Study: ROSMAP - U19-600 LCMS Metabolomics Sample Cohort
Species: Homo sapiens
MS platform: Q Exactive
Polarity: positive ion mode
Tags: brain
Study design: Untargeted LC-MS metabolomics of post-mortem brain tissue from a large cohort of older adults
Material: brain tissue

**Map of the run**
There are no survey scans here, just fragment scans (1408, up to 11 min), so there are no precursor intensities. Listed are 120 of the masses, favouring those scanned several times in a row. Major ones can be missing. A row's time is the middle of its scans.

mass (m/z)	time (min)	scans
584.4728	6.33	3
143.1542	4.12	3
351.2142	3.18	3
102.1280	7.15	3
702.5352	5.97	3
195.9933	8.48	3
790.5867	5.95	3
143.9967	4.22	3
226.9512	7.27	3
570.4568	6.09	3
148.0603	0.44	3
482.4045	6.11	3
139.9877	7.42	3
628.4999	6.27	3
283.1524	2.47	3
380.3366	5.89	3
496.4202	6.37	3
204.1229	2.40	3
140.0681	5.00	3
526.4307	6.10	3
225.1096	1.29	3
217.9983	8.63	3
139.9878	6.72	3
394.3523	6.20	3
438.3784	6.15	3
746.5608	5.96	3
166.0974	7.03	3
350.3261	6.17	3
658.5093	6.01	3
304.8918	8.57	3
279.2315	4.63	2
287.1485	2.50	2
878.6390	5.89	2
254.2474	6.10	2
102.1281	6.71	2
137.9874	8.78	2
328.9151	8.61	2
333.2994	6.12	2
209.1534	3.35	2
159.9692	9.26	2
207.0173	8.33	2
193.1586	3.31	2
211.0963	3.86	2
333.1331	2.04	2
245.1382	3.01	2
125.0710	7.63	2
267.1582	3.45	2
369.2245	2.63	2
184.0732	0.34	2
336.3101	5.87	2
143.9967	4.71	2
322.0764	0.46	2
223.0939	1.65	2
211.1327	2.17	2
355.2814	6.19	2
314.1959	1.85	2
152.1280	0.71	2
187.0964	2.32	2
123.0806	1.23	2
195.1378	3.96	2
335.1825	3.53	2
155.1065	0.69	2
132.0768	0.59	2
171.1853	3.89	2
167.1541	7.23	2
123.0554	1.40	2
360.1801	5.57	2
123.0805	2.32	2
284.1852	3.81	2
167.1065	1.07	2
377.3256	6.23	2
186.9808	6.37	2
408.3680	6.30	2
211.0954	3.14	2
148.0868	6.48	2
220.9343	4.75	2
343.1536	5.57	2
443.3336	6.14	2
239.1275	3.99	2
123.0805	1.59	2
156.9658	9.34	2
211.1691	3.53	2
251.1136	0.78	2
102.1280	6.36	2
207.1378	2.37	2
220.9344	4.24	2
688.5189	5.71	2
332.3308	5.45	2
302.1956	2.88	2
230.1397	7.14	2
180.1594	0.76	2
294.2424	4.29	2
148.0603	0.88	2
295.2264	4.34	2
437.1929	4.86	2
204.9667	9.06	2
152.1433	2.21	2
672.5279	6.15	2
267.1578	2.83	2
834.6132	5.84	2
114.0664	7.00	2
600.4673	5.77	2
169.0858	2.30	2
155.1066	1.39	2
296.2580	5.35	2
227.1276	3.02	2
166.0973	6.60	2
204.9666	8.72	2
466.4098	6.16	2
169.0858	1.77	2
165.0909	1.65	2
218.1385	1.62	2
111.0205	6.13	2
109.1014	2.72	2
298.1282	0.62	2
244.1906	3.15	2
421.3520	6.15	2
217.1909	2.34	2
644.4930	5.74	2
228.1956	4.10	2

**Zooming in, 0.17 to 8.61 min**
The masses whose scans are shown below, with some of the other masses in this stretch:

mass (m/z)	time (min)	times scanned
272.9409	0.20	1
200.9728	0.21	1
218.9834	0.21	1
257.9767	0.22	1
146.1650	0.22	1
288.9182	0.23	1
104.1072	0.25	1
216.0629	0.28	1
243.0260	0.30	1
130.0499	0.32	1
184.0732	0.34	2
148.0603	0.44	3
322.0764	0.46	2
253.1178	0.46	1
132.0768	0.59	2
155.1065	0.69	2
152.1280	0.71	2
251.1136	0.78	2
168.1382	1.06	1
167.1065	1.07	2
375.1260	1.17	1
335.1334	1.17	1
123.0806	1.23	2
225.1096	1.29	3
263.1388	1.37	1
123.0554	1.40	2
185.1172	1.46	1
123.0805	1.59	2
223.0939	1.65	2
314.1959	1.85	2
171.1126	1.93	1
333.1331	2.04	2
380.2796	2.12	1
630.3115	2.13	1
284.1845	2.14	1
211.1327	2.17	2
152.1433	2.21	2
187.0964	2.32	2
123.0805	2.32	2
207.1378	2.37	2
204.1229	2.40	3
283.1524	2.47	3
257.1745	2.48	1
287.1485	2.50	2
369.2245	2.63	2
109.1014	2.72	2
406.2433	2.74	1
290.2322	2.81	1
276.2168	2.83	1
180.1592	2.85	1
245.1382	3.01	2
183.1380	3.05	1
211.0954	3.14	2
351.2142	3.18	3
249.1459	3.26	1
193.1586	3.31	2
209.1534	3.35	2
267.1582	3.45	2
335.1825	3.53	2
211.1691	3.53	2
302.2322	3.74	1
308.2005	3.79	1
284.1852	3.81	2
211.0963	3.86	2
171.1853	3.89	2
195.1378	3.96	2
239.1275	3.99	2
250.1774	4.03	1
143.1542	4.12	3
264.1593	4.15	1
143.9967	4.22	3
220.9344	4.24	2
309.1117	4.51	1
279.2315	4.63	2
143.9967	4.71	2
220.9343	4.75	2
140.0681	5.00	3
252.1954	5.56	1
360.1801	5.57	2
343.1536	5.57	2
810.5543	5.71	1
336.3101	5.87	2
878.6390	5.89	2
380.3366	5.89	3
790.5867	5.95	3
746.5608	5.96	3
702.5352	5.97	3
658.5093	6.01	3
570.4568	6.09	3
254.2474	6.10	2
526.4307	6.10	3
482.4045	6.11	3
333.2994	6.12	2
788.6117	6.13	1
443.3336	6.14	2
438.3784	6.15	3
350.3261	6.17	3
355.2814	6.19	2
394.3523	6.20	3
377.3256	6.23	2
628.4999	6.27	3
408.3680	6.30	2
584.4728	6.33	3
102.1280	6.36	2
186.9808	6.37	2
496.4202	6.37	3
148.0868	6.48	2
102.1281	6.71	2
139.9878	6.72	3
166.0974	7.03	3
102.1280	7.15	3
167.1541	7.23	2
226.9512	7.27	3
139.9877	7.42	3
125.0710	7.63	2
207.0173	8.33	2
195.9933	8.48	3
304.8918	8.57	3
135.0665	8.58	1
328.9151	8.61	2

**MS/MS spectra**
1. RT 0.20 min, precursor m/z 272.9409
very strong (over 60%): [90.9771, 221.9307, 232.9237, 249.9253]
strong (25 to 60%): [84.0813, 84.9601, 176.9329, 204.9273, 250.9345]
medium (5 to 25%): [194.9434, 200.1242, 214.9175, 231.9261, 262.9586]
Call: Likely inorganic or metal-containing ion.

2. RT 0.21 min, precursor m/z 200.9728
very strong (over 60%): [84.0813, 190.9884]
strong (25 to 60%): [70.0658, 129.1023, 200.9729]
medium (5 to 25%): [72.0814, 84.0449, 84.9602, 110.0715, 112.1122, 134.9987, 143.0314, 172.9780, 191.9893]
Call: Likely inorganic or metal-containing ion. A better scan would help confirm this.

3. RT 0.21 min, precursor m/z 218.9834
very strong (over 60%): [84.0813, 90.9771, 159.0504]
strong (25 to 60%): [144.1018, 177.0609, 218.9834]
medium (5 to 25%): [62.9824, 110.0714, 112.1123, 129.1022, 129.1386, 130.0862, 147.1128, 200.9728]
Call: Best ion formula, uncertain: C7H4N2NaO3S+. The call may need more than this one scan. Some main peaks are unassigned, so the spectrum may be mixed.

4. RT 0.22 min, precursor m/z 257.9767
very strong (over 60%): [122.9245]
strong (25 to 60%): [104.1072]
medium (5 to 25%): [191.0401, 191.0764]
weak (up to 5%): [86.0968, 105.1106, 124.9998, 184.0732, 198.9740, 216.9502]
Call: Likely inorganic or metal-containing ion. A better scan would help confirm this.

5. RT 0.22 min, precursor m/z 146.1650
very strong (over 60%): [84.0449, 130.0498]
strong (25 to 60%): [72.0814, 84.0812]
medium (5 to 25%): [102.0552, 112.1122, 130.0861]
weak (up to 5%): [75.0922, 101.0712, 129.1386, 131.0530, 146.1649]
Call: Ion formula C7H20N3+; adduct and structure open. Some main peaks are unassigned, so the spectrum may be mixed.

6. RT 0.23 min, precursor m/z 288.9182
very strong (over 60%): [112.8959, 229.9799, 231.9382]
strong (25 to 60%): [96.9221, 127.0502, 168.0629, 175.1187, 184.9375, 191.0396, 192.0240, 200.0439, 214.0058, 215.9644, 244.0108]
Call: Likely inorganic or metal-containing ion. A better scan would help confirm this.

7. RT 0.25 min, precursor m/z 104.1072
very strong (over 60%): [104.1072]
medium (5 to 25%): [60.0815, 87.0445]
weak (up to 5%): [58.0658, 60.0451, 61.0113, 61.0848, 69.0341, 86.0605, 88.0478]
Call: C5H14NO, seen as [M]+; assigned to Choline, C[N+](C)(C)CCO.

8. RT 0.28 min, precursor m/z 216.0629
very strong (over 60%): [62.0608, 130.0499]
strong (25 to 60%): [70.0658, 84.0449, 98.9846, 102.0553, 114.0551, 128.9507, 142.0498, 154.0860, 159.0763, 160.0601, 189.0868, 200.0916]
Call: Likely glycerol-3-phosphoethanolamine, NCCOP(=O)(O)OCC(O)CO (C5H14NO6P, [M+H]+).
Possible structures for C5H14NO6P [M+H]+ (probability): glycerol-3-phosphoethanolamine, NCCOP(=O)(O)OCC(O)CO (0.86) | none of these (0.14)
Peaks: 130.0499: C5H8NO3+ | 114.0551: C5H8NO2+ | 102.0553: C4H8NO2+ | 98.9846: H4O4P+ (C5H11NO2 lost) | 84.0449: C4H6NO+ | 70.0658: C4H8N+ | 62.0608: C2H8NO+ (C3H7O5P lost)

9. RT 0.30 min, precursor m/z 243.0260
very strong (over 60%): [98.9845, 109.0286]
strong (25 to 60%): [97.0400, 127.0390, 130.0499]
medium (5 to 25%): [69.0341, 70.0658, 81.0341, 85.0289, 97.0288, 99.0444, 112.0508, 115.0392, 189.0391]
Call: Fragments with one fitting formula: 115.0392 C5H7O3+, 112.0508 C4H6N3O+, 109.0286 C6H5O2+, 99.0444 C5H7O2+, 97.0400 C4H5N2O+, 97.0288 C5H5O2+, 85.0289 C4H5O2+, 81.0341 C5H5O+.

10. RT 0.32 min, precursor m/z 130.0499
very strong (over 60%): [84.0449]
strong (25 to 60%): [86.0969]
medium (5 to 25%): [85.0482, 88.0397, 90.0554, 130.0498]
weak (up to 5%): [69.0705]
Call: Ion formula C5H8NO3+; adduct and structure open. Likely class: Carboxylic acids and derivatives. May be an in-source fragment.
Peaks: 130.0498: C5H8NO3+ precursor | 88.0397: C3H6NO2+ (C2H2O lost) | 84.0449: C4H6NO+ (CH2O2 lost)

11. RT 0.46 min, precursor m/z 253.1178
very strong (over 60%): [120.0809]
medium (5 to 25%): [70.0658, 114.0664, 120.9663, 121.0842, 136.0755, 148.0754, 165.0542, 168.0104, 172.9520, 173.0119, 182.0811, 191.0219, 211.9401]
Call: Ion C12H17N2O4+, likely [M+H]+ of C12H16N2O4; structure open. Likely class: Carboxylic acids and derivatives.
Peaks: 182.0811: C9H12NO3+ (C3H5NO lost) | 165.0542: C9H9O3+ (C3H8N2O lost) | 148.0754: C9H10NO+ (C3H7NO3 lost) | 136.0755: C8H10NO+ (C4H7NO3 lost) | 120.0809: C8H10N+ (C4H7NO4 lost) | 70.0658: C4H8N+ (C8H9NO4 lost)

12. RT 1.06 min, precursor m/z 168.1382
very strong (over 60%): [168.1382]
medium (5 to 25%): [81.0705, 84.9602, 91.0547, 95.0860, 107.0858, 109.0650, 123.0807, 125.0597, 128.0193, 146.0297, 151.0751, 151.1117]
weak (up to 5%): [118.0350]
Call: Ion C10H18NO+, likely [M+H]+ of C10H17NO; structure open.
Peaks: 168.1382: C10H18NO+ precursor | 151.1117: C10H15O+ (NH3 lost) | 123.0807: C8H11O+ (C2H7N lost) | 109.0650: C7H9O+ (C3H9N lost) | 107.0858: C8H11+ (C2H7NO lost) | 95.0860: C7H11+ (C3H7NO lost) | 91.0547: C7H7+ | 81.0705: C6H9+ (C4H9NO lost)

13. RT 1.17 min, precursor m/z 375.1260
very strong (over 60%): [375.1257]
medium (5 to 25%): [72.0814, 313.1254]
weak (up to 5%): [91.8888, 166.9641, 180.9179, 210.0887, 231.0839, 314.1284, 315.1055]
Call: Ion C14H24NaO10+, likely [M+Na]+ of C14H24O10; structure open. This ion alone may not settle the call.
Peaks: 375.1257: C14H24NaO10+ precursor | 315.1055: C12H20NaO8+ (C2H4O2 lost) | 313.1254: C13H22NaO7+ (CH2O3 lost) | 231.0839: C8H16NaO6+ (C6H8O4 lost) | 210.0887: C11H14O4+•

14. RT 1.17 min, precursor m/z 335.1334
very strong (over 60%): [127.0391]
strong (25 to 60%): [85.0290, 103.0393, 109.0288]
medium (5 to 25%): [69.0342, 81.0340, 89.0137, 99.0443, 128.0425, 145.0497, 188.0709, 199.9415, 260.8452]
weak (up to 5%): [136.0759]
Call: Ion C14H23O9+, likely [M+H]+ of C14H22O9; structure open.
Peaks: 145.0497: C6H9O4+ (C8H14O5 lost) | 127.0391: C6H7O3+ | 109.0288: C6H5O2+ | 103.0393: C4H7O3+ | 99.0443: C5H7O2+ | 85.0290: C4H5O2+ | 81.0340: C5H5O+ | 69.0342: C4H5O+

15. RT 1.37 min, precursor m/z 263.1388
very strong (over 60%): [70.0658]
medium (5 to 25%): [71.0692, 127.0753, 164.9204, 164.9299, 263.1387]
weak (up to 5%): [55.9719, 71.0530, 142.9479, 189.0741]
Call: Ion C14H19N2O3+, likely [M+H]+ of C14H18N2O3; structure open.
Possible structures for C14H18N2O3 [M+H]+ (probability): Prolylyphenylalanine, O=C(O)C(Cc1ccccc1)NC(=O)C1CCCN1 (0.46) | none of these (0.54)
Peaks: 263.1387: C14H19N2O3+ precursor | 127.0753: C7H11O2+ (C7H8N2O lost) | 70.0658: C4H8N+ (C10H11NO3 lost)

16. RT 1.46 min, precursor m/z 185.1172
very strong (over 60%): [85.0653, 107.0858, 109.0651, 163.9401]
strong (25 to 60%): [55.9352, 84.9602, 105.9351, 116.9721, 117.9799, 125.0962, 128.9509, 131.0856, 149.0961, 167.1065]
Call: Ion C10H17O3+, likely [M+H]+ of C10H16O3; structure open.
Peaks: 167.1065: C10H15O2+ (H2O lost) | 149.0961: C10H13O+ (2 H2O lost) | 131.0856: C10H11+ (3 H2O lost) | 125.0962: C8H13O+ (C2H4O2 lost) | 109.0651: C7H9O+ (C3H8O2 lost) | 107.0858: C8H11+ (C2H6O3 lost) | 85.0653: C5H9O+ (C5H8O2 lost)

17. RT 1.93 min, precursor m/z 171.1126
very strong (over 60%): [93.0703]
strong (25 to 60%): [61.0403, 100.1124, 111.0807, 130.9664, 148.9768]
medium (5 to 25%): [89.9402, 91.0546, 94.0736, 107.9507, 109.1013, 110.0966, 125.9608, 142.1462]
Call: Ion C8H15N2O2+, likely [M+H]+ of C8H14N2O2; structure open.
Peaks: 111.0807: C7H11O+ (CH4N2O lost) | 110.0966: C7H12N+ (CH3NO2 lost) | 100.1124: C6H14N+ (C2HNO2 lost) | 93.0703: C7H9+ (CH6N2O2 lost) | 91.0546: C7H7+

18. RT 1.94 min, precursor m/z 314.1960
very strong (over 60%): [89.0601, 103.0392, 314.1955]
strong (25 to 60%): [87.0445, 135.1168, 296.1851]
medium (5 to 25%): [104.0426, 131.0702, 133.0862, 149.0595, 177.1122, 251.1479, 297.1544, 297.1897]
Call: Ion formula C16H28NO5+; adduct and structure open.
Peaks: 314.1955: C16H28NO5+ precursor | 296.1851: C16H26NO4+ (H2O lost) | 177.1122: C8H17O4+ (C8H11NO lost) | 149.0595: C9H9O2+ | 135.1168: C10H15+ (C6H13NO5 lost) | 133.0862: C6H13O3+ (C10H15NO2 lost) | 131.0702: C6H11O3+ (C10H17NO2 lost) | 103.0392: C4H7O3+ | 89.0601: C4H9O2+ | 87.0445: C4H7O2+

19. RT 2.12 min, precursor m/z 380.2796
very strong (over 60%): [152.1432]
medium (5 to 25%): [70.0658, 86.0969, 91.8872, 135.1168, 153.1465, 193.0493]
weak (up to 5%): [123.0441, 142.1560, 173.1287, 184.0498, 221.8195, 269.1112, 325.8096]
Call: Best ion formula, uncertain: C22H38NO4+.
Peaks: 193.0493: C10H9O4+ | 152.1432: C10H18N+ | 135.1168: C10H15+ | 123.0441: C7H7O2+ | 86.0969: C5H12N+ | 70.0658: C4H8N+

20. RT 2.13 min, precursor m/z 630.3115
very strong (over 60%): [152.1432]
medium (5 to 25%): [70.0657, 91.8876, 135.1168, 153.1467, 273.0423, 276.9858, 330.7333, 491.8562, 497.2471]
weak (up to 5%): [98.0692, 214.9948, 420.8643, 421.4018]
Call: Fragments with one fitting formula: 152.1432 C10H18N+, 135.1168 C10H15+, 70.0657 C4H8N+. Formula candidates: C30H48NO13+, score 0.42.

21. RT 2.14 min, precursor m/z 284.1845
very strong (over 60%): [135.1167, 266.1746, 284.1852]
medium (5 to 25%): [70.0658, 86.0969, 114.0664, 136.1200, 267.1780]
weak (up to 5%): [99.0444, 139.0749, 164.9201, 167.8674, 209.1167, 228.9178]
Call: Mass differences fit H2O to 266.1746. Formula candidates: C15H26NO4+, score 0.59. Top candidate: [M+H]+ of C15H25NO4. Assuming C15H26NO4+: fragment formulas: 266.1746 C15H24NO3+, 209.1167 C12H17O3+, 139.0749 C8H11O2+, 135.1167 C10H15+, 99.0444 C5H7O2+, 86.0969 C5H12N+, 70.0658 C4H8N+.

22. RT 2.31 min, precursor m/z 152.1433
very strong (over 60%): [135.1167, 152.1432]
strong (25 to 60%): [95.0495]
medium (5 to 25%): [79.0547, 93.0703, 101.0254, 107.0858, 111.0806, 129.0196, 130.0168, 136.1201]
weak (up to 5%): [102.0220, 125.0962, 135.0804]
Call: Ion formula C10H18N+; adduct and structure open.
Peaks: 152.1432: C10H18N+ precursor | 135.1167: C10H15+ (NH3 lost) | 107.0858: C8H11+ (C2H7N lost) | 93.0703: C7H9+ (C3H9N lost) | 79.0547: C6H7+ (C4H11N lost)

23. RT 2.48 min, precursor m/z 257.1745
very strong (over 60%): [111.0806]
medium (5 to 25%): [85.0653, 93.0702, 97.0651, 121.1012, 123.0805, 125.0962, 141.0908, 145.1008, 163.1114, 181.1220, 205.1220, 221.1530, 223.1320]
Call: Ion formula C14H25O4+; adduct and structure open.
Peaks: 221.1530: C14H21O2+ (2 H2O lost) | 205.1220: C13H17O2+ | 181.1220: C11H17O2+ (C3H8O2 lost) | 163.1114: C11H15O+ | 145.1008: C11H13+ | 141.0908: C8H13O2+ (C6H12O2 lost) | 125.0962: C8H13O+ (C6H12O3 lost) | 123.0805: C8H11O+ (C6H14O3 lost) | 121.1012: C9H13+ (C5H12O4 lost) | 111.0806: C7H11O+ (C7H14O3 lost) | 97.0651: C6H9O+ (C8H16O3 lost) | 93.0702: C7H9+ (C7H16O4 lost) | 85.0653: C5H9O+ (C9H16O3 lost)

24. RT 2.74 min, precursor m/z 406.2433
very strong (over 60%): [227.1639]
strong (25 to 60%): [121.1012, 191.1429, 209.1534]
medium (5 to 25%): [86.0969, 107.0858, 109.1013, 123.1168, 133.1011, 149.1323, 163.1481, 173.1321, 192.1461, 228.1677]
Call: Ion C19H36NO8+, likely [M+NH4]+ of C19H32O8; structure open.
Peaks: 227.1639: C13H23O3+ (C6H13NO5 lost) | 209.1534: C13H21O2+ (C6H15NO6 lost) | 191.1429: C13H19O+ | 173.1321: C13H17+ | 163.1481: C12H19+ | 149.1323: C11H17+ | 133.1011: C10H13+ | 123.1168: C9H15+ | 121.1012: C9H13+ | 109.1013: C8H13+ | 107.0858: C8H11+

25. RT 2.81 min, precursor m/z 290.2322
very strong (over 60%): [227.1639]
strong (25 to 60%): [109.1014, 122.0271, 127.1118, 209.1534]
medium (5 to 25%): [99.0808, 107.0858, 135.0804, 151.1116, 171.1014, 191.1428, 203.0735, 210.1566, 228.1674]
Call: Ion C15H32NO4+, likely [M+NH4]+ of C15H28O4; structure open.
Peaks: 227.1639: C13H23O3+ | 209.1534: C13H21O2+ | 191.1428: C13H19O+ | 151.1116: C10H15O+ | 135.0804: C9H11O+ | 127.1118: C8H15O+ (C7H17NO3 lost) | 109.1014: C8H13+ | 107.0858: C8H11+ | 99.0808: C6H11O+ (C9H21NO3 lost)

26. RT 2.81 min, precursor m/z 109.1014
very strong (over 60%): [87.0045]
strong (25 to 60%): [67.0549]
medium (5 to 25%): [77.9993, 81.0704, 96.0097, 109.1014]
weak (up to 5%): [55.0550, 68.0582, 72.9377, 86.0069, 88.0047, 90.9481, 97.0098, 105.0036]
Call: Ion formula C8H13+; adduct and structure open. A better scan would help confirm this. Some main peaks are unassigned, so the spectrum may be mixed.

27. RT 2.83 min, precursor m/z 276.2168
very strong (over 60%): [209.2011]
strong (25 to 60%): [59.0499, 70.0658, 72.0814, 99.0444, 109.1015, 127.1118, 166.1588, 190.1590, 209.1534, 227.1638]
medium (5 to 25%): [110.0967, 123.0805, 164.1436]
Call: Best ion formula, uncertain: C14H30NO4+.
Peaks: 227.1638: C13H23O3+ | 209.1534: C13H21O2+ | 190.1590: C13H20N+ | 166.1588: C11H20N+ | 164.1436: C11H18N+ | 127.1118: C8H15O+ (C6H15NO3 lost) | 123.0805: C8H11O+ | 109.1015: C8H13+ | 99.0444: C5H7O2+ | 59.0499: C3H7O+

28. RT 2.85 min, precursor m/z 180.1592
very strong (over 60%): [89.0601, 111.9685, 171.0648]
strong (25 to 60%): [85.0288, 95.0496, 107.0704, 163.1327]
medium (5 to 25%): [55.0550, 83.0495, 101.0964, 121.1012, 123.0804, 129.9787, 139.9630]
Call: Best ion formula, uncertain: C8H22NO3+. Some main peaks are unassigned, so the spectrum may be mixed.

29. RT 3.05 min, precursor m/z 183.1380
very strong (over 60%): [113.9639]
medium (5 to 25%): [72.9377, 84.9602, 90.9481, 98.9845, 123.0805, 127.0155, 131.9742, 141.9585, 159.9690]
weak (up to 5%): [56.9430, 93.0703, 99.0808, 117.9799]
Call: Ion C11H19O2+, likely [M+H]+ of C11H18O2; structure open. Some main peaks are unassigned, so the spectrum may be mixed.

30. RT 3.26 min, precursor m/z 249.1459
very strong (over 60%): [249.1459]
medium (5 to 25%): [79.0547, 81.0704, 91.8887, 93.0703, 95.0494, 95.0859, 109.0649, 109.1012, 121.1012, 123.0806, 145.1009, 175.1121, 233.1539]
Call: Ion C13H22NaO3+, likely [M+Na]+ of C13H22O3; structure open. This ion alone may not settle the call.
Peaks: 249.1459: C13H22NaO3+ precursor | 175.1121: C12H15O+ | 145.1009: C11H13+ | 123.0806: C8H11O+ (C5H11NaO2 lost) | 121.1012: C9H13+ (C4H9NaO3 lost) | 109.1012: C8H13+ (C5H9NaO3 lost) | 109.0649: C7H9O+ (C6H13NaO2 lost) | 95.0859: C7H11+ (C6H11NaO3 lost) | 95.0494: C6H7O+ (C7H15NaO2 lost) | 93.0703: C7H9+ (C6H13NaO3 lost) | 81.0704: C6H9+ (C7H13NaO3 lost) | 79.0547: C6H7+ (C7H15NaO3 lost)

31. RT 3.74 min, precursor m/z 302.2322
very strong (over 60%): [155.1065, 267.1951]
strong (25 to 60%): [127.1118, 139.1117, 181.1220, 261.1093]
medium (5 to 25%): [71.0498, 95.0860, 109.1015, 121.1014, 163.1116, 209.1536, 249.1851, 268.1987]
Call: Ion C16H32NO4+, likely [M+NH4]+ of C16H28O4; structure open.
Peaks: 267.1951: C16H27O3+ (H2O + NH3 lost) | 249.1851: C16H25O2+ (2 H2O + NH3 lost) | 209.1536: C13H21O2+ | 163.1116: C11H15O+ | 155.1065: C9H15O2+ (C7H17NO2 lost) | 139.1117: C9H15O+ (C7H17NO3 lost) | 127.1118: C8H15O+ (C8H17NO3 lost) | 121.1014: C9H13+ | 109.1015: C8H13+ (C8H19NO4 lost) | 95.0860: C7H11+ | 71.0498: C4H7O+

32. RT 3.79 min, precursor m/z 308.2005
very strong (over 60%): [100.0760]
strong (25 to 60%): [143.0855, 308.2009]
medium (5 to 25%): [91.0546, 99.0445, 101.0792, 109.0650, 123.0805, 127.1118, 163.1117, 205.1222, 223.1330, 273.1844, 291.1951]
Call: Ion formula C21H26NO+; adduct and structure open.
Possible structures for C21H27NO2 [M+H-H2O]+ (probability): CCC(=O)N(C)CC(C)C(O)(Cc1ccccc1)c1ccccc1 (0.04) | 3-methyl-4-morpholin-4-yl-1,2-diphenylbutan-2-ol, CC(CN1CCOCC1)C(O)(Cc1ccccc1)c1ccccc1 (0.03) | Norpropoxyphene, CCC(=O)OC(Cc1ccccc1)(c1ccccc1)C(C)CNC (0.03) | none of these (0.90)
Peaks: 308.2009: C21H26NO+ precursor | 163.1117: C11H15O+ (C10H11N lost) | 143.0855: C11H11+ (C10H15NO lost) | 127.1118: C8H15O+ (C13H11N lost) | 123.0805: C8H11O+ (C13H15N lost) | 109.0650: C7H9O+ (C14H17N lost) | 100.0760: C5H10NO+ | 91.0546: C7H7+

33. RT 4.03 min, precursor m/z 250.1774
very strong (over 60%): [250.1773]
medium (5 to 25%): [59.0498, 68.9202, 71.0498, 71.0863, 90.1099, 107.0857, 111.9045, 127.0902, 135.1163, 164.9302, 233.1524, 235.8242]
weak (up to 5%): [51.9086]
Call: Ion formula C13H25NNaO2+; adduct and structure open. This ion alone may not settle the call.
Peaks: 250.1773: C13H25NNaO2+ precursor | 233.1524: C13H22NaO2+ (NH3 lost) | 135.1163: C10H15+ | 107.0857: C8H11+ | 71.0863: C5H11+ (C8H14NNaO2 lost) | 71.0498: C4H7O+ (C9H18NNaO lost) | 59.0498: C3H7O+ (C10H18NNaO lost)

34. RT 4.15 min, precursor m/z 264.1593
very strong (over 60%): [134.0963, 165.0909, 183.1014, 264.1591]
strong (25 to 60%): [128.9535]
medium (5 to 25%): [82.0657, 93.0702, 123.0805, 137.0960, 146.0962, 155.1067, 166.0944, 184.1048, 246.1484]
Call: Ion formula C15H22NO3+; adduct and structure open.
Peaks: 264.1591: C15H22NO3+ precursor | 246.1484: C15H20NO2+ (H2O lost) | 183.1014: C10H15O3+ (C5H7N lost) | 165.0909: C10H13O2+ (C5H9NO lost) | 155.1067: C9H15O2+ (C6H7NO lost) | 146.0962: C10H12N+ (C5H10O3 lost) | 137.0960: C9H13O+ (C6H9NO2 lost) | 134.0963: C9H12N+ (C6H10O3 lost) | 123.0805: C8H11O+ (C7H11NO2 lost) | 93.0702: C7H9+ (C8H13NO3 lost) | 82.0657: C5H8N+ (C10H14O3 lost)

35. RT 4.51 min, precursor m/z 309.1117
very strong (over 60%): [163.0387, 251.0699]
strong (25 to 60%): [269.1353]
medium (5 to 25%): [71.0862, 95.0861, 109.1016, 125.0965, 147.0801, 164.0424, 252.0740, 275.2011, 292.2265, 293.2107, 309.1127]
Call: Ion C19H17O4+, likely [M+H]+ of C19H16O4; structure open.
Peaks: 309.1127: C19H17O4+ precursor | 251.0699: C16H11O3+ (C3H6O lost) | 163.0387: C9H7O3+ (C10H10O lost) | 147.0801: C10H11O+ (C9H6O3 lost) | 95.0861: C7H11+

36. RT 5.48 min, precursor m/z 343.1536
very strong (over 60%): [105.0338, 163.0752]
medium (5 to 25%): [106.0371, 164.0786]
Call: Ion formula C20H23O5+; adduct and structure open. Likely class: Benzene and substituted derivatives.
Peaks: 163.0752: C10H11O2+ (C10H12O3 lost) | 105.0338: C7H5O+

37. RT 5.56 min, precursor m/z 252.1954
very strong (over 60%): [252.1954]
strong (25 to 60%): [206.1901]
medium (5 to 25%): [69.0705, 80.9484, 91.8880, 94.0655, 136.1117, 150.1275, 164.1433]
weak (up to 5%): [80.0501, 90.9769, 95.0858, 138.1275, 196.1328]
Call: Ion formula C15H26NO2+; adduct and structure open.
Peaks: 252.1954: C15H26NO2+ precursor | 206.1901: C14H24N+ (CH2O2 lost) | 196.1328: C11H18NO2+ (C4H8 lost) | 164.1433: C11H18N+ (C4H8O2 lost) | 150.1275: C10H16N+ (C5H10O2 lost) | 138.1275: C9H16N+ (C6H10O2 lost) | 136.1117: C9H14N+ (C6H12O2 lost) | 95.0858: C7H11+ (C8H15NO2 lost) | 94.0655: C6H8N+ (C9H18O2 lost) | 80.0501: C5H6N+ (C10H20O2 lost) | 69.0705: C5H9+ (C10H17NO2 lost)

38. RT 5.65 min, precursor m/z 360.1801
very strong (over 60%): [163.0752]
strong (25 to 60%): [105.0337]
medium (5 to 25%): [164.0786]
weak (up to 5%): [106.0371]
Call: [M+NH4]+ of C20H22O5; best candidate, uncertain: Di(propylene glycol) dibenzoate, CC(COCC(C)OC(=O)c1ccccc1)OC(=O)c1ccccc1. Likely class: Benzene and substituted derivatives.
Possible structures for C20H22O5 [M+NH4]+ (probability): Di(propylene glycol) dibenzoate, CC(COCC(C)OC(=O)c1ccccc1)OC(=O)c1ccccc1 (0.63) | 2-(2-benzoyloxypropoxy)propyl benzoate, CC(COC(=O)c1ccccc1)OCC(C)OC(=O)c1ccccc1 (0.14) | 2-(1-benzoyloxypropan-2-yloxy)propyl benzoate, CC(COC(=O)c1ccccc1)OC(C)COC(=O)c1ccccc1 (0.06) | 3-(3-benzoyloxypropoxy)propyl benzoate, O=C(OCCCOCCCOC(=O)c1ccccc1)c1ccccc1 (0.04) | none of these (0.13)
Peaks: 163.0752: C10H11O2+ (C10H15NO3 lost) | 105.0337: C7H5O+

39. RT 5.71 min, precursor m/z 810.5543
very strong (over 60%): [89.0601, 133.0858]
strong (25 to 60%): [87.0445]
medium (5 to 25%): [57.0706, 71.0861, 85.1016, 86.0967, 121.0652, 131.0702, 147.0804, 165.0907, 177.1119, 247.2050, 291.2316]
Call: Ion C41H80NO14+, likely [M+NH4]+ of C41H76O14; structure open. Likely class: Phenol ethers.
Possible structures for C41H76O14 [M+NH4]+ (probability): CCCCCCCCCc1ccc(OCCOCCOCCOCCOCCOCCOCCOCCOCCOCCOCCOCCOCCO)cc1 (0.46) | CCCCCCC(C)(C)c1ccc(OCCOCCOCCOCCOCCOCCOCCOCCOCCOCCOCCOCCOCCO)cc1 (0.07) | CCC(C)CCC(CC)c1ccc(OCCOCCOCCOCCOCCOCCOCCOCCOCCOCCOCCOCCOCCO)cc1 (0.05) | CCCCCC(C)(CC)c1ccc(OCCOCCOCCOCCOCCOCCOCCOCCOCCOCCOCCOCCOCCO)cc1 (0.04) | none of these (0.38)
Peaks: 291.2316: C19H31O2+ | 177.1119: C8H17O4+ | 165.0907: C10H13O2+ | 147.0804: C10H11O+ | 133.0858: C6H13O3+ | 131.0702: C6H11O3+ | 121.0652: C8H9O+ | 89.0601: C4H9O2+ | 87.0445: C4H7O2+ | 85.1016: C6H13+ | 71.0861: C5H11+ | 57.0706: C4H9+

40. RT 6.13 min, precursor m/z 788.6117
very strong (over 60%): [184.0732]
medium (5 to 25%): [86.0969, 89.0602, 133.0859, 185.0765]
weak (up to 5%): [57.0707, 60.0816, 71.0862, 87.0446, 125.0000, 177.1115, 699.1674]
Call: Fragments with one fitting formula: 133.0859 C6H13O3+, 89.0602 C4H9O2+, 86.0969 C5H12N+.

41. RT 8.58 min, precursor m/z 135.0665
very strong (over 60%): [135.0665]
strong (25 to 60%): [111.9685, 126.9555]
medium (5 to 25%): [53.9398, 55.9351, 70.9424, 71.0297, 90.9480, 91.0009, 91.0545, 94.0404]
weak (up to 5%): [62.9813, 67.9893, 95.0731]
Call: Best ion formula, uncertain: C6H7N4+. A better scan would help confirm this.

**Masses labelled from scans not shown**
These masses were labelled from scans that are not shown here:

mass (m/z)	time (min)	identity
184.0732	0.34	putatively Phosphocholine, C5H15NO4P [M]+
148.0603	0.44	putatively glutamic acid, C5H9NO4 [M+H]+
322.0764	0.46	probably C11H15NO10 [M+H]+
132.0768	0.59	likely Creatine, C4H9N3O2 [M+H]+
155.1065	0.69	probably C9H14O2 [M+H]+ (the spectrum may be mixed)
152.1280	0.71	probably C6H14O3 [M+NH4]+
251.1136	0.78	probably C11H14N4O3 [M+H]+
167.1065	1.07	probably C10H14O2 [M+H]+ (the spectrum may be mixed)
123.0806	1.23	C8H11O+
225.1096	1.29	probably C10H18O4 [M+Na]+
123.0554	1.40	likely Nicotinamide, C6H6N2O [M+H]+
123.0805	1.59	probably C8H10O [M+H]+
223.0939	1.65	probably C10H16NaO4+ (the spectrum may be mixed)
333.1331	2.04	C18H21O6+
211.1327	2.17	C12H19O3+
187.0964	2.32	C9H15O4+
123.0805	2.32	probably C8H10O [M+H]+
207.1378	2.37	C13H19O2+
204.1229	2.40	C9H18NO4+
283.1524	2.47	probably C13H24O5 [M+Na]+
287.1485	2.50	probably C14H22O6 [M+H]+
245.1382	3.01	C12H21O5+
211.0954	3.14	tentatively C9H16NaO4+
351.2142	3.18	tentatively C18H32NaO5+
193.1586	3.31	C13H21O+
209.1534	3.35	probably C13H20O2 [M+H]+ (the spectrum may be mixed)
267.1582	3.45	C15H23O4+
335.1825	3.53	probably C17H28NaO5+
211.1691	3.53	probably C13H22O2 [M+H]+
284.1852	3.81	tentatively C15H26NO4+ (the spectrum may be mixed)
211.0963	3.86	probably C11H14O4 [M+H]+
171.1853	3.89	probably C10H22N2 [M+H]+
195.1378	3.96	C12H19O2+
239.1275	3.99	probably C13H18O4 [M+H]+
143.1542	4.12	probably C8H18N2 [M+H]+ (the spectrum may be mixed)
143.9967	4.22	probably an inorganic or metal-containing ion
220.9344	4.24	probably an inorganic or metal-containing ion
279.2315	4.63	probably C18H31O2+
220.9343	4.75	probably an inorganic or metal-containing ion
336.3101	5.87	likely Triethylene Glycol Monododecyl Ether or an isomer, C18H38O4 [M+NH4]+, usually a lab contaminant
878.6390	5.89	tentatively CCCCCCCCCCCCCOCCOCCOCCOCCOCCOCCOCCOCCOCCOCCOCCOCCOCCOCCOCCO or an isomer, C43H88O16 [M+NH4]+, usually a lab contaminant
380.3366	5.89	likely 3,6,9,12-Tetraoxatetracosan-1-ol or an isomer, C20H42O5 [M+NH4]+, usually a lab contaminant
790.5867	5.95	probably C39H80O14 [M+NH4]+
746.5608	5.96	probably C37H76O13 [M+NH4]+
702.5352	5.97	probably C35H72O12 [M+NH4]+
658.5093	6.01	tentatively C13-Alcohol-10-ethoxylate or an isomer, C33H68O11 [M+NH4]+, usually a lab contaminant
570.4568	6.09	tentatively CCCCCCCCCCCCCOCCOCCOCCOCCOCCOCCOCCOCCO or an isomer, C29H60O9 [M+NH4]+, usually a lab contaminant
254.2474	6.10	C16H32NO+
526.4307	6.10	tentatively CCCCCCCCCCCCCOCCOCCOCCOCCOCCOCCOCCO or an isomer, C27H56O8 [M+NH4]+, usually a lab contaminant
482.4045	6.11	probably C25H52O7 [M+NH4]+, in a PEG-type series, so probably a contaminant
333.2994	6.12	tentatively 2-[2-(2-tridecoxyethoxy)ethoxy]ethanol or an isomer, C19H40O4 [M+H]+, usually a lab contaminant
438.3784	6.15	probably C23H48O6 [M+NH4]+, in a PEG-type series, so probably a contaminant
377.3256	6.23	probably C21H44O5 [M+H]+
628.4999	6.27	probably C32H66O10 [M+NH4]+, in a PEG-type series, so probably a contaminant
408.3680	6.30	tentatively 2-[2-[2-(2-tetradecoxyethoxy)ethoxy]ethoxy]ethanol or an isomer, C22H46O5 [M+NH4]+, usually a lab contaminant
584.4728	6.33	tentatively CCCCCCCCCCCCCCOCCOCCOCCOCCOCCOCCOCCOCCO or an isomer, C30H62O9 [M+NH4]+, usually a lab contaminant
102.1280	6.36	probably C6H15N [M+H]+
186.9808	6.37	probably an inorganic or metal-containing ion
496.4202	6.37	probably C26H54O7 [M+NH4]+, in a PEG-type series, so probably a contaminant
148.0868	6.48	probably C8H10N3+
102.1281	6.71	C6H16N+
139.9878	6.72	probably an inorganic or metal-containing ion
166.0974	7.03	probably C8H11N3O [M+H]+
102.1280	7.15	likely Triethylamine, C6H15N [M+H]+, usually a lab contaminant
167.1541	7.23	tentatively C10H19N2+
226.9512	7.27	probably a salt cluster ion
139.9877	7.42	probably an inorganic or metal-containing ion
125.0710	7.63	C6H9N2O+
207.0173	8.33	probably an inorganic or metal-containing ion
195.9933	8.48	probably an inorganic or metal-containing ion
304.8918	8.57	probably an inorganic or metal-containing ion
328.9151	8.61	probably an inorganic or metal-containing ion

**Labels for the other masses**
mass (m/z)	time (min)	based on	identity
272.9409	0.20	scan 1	probably an inorganic or metal-containing ion
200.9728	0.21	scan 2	probably an inorganic or metal-containing ion
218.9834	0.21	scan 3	tentatively C7H4N2NaO3S+ (the spectrum may be mixed)
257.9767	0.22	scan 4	probably an inorganic or metal-containing ion
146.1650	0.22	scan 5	probably C7H20N3+ (the spectrum may be mixed)
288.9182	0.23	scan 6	probably an inorganic or metal-containing ion
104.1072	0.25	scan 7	likely Choline, C5H14NO [M]+
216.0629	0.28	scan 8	likely glycerol-3-phosphoethanolamine, C5H14NO6P [M+H]+
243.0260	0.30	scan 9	not assigned
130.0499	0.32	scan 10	C5H8NO3+
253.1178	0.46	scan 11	probably C12H16N2O4 [M+H]+
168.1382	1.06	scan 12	probably C10H17NO [M+H]+
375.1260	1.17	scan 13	probably C14H24O10 [M+Na]+
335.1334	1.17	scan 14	probably C14H22O9 [M+H]+
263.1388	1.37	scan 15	probably C14H18N2O3 [M+H]+
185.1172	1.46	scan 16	probably C10H16O3 [M+H]+
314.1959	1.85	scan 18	C16H28NO5+
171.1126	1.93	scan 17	probably C8H14N2O2 [M+H]+
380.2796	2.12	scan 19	tentatively C22H38NO4+
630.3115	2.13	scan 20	not assigned
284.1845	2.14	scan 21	not assigned
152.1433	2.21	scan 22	C10H18N+
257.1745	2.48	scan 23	C14H25O4+
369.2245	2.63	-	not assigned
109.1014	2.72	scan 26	probably C8H13+ (the spectrum may be mixed)
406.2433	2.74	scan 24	probably C19H32O8 [M+NH4]+
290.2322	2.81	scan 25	probably C15H28O4 [M+NH4]+
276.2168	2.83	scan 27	tentatively C14H30NO4+
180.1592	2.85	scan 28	tentatively C8H22NO3+ (the spectrum may be mixed)
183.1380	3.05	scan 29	probably C11H18O2 [M+H]+ (the spectrum may be mixed)
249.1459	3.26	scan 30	probably C13H22O3 [M+Na]+
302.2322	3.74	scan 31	probably C16H28O4 [M+NH4]+
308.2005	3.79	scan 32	C21H26NO+
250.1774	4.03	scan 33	probably C13H25NNaO2+
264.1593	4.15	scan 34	C15H22NO3+
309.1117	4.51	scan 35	probably C19H16O4 [M+H]+
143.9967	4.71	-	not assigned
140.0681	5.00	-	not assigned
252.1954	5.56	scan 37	C15H26NO2+
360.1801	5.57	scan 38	tentatively Di(propylene glycol) dibenzoate, C20H22O5 [M+NH4]+, usually a lab contaminant
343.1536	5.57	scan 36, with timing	probably [M+H]+ of the molecule that gives 360.1801 (tentatively Di(propylene glycol) dibenzoate), usually a lab contaminant
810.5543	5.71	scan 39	probably C41H76O14 [M+NH4]+
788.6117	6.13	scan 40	not assigned
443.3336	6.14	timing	probably [M+Na]+ of the molecule that gives 438.3784 (C23H48O6), in a PEG-type series, so probably a contaminant
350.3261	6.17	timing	probably [M+NH4]+ of the molecule that gives 333.2994 (tentatively 2-[2-(2-tridecoxyethoxy)ethoxy]ethanol or an isomer), usually a lab contaminant
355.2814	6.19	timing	probably [M+Na]+ of the molecule that gives 333.2994 (tentatively 2-[2-(2-tridecoxyethoxy)ethoxy]ethanol or an isomer), usually a lab contaminant
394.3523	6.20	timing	probably [M+NH4]+ of the molecule that gives 377.3256 (C21H44O5)
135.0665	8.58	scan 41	tentatively C6H7N4+

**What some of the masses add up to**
- At 5.57 min, 2 masses probably come from one molecule, tentatively Di(propylene glycol) dibenzoate (C20H22O5), usually a lab contaminant: 360.1801 [M+NH4]+ and 343.1536 [M+H]+.
- At 6.12 min, 3 masses probably come from one molecule, tentatively 2-[2-(2-tridecoxyethoxy)ethoxy]ethanol or an isomer (C19H40O4), usually a lab contaminant: 333.2994 [M+H]+, 355.2814 [M+Na]+ and 350.3261 [M+NH4]+.
- At 6.15 min, 2 masses probably come from one molecule, C23H48O6, in a PEG-type series, so probably a contaminant: 438.3784 [M+NH4]+ and 443.3336 [M+Na]+.
- At 6.23 min, 2 masses probably come from one molecule, C21H44O5: 377.3256 [M+H]+ and 394.3523 [M+NH4]+.